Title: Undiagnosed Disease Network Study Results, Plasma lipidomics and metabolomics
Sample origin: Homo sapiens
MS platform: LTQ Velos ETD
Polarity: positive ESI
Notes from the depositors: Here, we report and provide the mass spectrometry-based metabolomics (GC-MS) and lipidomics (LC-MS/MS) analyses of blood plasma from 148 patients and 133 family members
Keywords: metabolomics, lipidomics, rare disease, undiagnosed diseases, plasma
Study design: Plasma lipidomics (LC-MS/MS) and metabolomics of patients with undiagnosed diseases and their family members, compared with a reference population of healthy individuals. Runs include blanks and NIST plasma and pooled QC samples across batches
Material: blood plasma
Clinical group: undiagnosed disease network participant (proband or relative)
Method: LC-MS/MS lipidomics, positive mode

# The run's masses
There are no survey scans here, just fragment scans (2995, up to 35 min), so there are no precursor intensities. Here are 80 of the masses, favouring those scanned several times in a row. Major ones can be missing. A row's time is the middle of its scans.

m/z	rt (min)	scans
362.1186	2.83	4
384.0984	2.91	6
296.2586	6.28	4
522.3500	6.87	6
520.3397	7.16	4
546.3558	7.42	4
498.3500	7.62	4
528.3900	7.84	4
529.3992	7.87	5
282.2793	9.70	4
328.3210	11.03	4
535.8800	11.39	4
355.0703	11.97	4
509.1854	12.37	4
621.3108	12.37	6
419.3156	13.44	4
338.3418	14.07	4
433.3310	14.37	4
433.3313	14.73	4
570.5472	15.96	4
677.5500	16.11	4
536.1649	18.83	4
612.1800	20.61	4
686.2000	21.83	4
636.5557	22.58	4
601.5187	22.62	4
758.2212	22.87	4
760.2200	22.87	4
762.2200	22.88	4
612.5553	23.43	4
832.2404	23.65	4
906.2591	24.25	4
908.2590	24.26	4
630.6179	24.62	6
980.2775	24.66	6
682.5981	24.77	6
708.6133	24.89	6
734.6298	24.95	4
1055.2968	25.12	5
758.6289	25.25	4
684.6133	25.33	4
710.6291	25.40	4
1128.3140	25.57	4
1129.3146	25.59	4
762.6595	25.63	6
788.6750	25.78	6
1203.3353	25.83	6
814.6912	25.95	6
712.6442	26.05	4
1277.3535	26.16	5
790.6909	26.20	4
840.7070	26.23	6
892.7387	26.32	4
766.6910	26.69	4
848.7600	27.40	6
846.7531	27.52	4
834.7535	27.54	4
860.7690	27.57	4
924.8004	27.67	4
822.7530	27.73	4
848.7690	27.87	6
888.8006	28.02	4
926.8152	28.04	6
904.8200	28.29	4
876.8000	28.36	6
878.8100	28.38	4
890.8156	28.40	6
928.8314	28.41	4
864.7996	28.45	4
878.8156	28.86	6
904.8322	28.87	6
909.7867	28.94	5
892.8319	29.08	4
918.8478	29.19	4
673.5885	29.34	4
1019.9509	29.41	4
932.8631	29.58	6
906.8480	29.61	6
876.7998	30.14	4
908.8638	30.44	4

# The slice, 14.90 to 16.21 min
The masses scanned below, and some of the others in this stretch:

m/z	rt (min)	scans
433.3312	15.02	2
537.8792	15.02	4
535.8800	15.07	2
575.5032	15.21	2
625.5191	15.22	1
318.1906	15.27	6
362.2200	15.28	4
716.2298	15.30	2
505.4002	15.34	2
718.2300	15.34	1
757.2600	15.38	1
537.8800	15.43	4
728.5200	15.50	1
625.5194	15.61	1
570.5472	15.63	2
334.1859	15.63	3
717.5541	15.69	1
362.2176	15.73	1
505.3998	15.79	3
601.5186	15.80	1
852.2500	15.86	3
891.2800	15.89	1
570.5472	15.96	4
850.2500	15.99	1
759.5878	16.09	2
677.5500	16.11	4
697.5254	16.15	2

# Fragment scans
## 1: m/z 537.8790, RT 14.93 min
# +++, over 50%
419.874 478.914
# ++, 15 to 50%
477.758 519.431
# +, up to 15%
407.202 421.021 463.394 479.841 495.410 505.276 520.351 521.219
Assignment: Likely inorganic or metal-containing ion. A better scan would help confirm this. Estimated probability 0.78.

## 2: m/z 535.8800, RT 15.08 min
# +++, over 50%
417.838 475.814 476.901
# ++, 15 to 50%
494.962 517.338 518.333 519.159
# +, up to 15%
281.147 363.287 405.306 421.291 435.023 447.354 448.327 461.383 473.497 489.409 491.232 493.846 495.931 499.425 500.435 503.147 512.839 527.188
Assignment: Tentative composition C18H10BrCl2KN3O5+.

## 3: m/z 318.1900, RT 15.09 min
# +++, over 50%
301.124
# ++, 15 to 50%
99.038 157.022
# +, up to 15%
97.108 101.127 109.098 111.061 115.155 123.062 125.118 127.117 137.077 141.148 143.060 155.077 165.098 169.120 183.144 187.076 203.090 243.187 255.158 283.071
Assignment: Ion formula C15H28NO6+; adduct and structure open. A better scan would help confirm this. Some main peaks are unassigned, so the spectrum may be mixed.

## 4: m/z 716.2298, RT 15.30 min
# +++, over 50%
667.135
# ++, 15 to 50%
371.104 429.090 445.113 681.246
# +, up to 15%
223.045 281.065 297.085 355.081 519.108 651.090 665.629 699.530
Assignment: Likely siloxane background ion. A better scan would help confirm this. Estimated probability 0.93.

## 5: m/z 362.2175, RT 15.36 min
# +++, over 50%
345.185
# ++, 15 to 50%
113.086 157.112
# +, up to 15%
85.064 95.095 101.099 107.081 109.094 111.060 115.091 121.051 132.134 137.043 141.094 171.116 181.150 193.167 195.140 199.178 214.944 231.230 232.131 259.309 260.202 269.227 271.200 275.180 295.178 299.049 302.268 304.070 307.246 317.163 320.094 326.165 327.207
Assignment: Ion formula C17H32NO7+; adduct and structure open. A better scan would help confirm this.

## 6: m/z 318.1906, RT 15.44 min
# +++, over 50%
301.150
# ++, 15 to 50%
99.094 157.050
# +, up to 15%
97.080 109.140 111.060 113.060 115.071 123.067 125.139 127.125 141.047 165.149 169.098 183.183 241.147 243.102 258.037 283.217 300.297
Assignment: Ion formula C15H28NO6+; adduct and structure open. A better scan would help confirm this.

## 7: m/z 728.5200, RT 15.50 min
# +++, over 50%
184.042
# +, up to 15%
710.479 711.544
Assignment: Tentative composition C40H75NO8P+. A better scan would help confirm this. Some main peaks are unassigned, so the spectrum may be mixed.

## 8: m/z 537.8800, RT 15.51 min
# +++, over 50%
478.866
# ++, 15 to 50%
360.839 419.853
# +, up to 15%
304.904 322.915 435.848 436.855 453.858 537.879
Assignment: Likely inorganic or metal-containing ion. Estimated probability 0.80.

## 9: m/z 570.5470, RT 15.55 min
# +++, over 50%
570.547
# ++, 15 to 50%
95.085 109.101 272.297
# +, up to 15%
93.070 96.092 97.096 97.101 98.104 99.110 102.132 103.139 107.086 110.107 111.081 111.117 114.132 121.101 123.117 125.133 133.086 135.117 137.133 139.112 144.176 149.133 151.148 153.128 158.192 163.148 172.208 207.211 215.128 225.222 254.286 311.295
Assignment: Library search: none. No confident formula. Small ions: 163.148 C12H19+, 153.128 C10H17O+, 151.148 C11H19+, 149.133 C11H17+, 139.112 C9H15O+, 137.133 C10H17+, 135.117 C10H15+, 133.086 C6H13O3+, 125.133 C9H17+, 123.117 C9H15+, 121.101 C9H13+, 111.117 C8H15+, 111.081 C7H11O+, 109.101 C8H13+, 107.086 C8H11+, 97.101 C7H13+, 95.085 C7H11+, 93.070 C7H9+.

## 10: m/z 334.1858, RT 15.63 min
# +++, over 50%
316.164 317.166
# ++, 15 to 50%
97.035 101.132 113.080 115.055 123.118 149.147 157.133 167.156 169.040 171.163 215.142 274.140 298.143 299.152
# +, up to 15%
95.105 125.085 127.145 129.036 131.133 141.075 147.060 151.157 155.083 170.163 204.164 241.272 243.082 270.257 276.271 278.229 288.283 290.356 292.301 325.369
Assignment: Tentative composition C15H28NO7+. A better scan would help confirm this.

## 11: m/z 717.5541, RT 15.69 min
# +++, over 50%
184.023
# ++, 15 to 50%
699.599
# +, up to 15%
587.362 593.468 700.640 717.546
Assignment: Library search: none. Tentative formulas, best first: C39H78N2O7P+ 0.11.

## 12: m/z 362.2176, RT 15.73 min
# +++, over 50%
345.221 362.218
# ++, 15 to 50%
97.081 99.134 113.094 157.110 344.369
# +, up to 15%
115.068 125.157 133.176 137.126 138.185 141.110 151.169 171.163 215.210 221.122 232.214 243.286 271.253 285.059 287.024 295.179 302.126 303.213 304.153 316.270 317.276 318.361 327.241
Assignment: Ion formula C17H32NO7+; adduct and structure open. A better scan would help confirm this.

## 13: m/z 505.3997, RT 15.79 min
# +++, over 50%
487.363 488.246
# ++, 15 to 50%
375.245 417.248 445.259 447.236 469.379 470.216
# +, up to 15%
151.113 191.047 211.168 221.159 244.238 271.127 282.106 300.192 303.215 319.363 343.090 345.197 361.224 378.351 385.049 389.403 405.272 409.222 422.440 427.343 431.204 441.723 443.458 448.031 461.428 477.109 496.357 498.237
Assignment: Tentative composition C30H53N2O4+. A better scan would help confirm this.

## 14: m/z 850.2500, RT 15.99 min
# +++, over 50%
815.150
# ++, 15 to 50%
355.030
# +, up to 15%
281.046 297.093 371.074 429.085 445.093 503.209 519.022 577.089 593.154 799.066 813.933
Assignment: Likely siloxane background ion. A better scan would help confirm this. Estimated probability 0.93.

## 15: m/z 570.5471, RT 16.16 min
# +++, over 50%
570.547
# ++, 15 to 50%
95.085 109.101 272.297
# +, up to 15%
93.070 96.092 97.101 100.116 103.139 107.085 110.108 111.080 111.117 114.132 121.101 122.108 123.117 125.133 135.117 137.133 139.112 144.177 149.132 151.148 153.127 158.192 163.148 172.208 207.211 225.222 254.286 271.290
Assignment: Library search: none. No confident formula. Small ions: 163.148 C12H19+, 153.127 C10H17O+, 151.148 C11H19+, 149.132 C11H17+, 137.133 C10H17+, 135.117 C10H15+, 125.133 C9H17+, 123.117 C9H15+, 121.101 C9H13+, 111.117 C8H15+, 109.101 C8H13+, 107.085 C8H11+, 97.101 C7H13+, 95.085 C7H11+, 93.070 C7H9+.

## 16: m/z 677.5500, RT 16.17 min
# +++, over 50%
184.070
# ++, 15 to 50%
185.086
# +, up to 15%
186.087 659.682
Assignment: Tentative composition C37H76N2O6P+. What was isolated is the M+2 isotope of that ion.

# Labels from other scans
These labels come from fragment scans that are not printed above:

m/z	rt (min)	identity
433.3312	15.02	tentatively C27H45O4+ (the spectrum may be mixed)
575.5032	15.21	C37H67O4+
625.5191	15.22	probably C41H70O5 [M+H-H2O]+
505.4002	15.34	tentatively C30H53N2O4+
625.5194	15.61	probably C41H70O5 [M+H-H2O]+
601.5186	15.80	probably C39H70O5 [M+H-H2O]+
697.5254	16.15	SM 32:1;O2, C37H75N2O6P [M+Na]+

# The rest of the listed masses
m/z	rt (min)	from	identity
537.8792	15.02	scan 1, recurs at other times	probably an inorganic or metal-containing ion (perhaps background, or a peak's tail)
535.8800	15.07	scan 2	tentatively C18H10BrCl2KN3O5+
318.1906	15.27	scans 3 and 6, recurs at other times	probably C15H28NO6+ (the spectrum may be mixed) (perhaps background, or a peak's tail)
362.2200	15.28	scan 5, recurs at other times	probably C17H32NO7+ (perhaps background, or a peak's tail)
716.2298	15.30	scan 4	probably a siloxane background ion
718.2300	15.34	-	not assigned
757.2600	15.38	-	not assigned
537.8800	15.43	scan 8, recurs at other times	probably an inorganic or metal-containing ion (perhaps background, or a peak's tail)
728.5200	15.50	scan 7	tentatively C40H75NO8P+ (the spectrum may be mixed)
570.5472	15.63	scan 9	not assigned
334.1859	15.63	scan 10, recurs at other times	tentatively C15H28NO7+ (perhaps background, or a peak's tail)
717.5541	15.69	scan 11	not assigned
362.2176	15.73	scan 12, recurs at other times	probably C17H32NO7+ (perhaps background, or a peak's tail)
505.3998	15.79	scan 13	tentatively C30H53N2O4+
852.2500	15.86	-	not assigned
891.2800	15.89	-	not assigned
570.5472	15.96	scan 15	not assigned
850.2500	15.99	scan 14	probably a siloxane background ion
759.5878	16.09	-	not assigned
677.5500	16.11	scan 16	perhaps an isotope peak of C37H76N2O6P+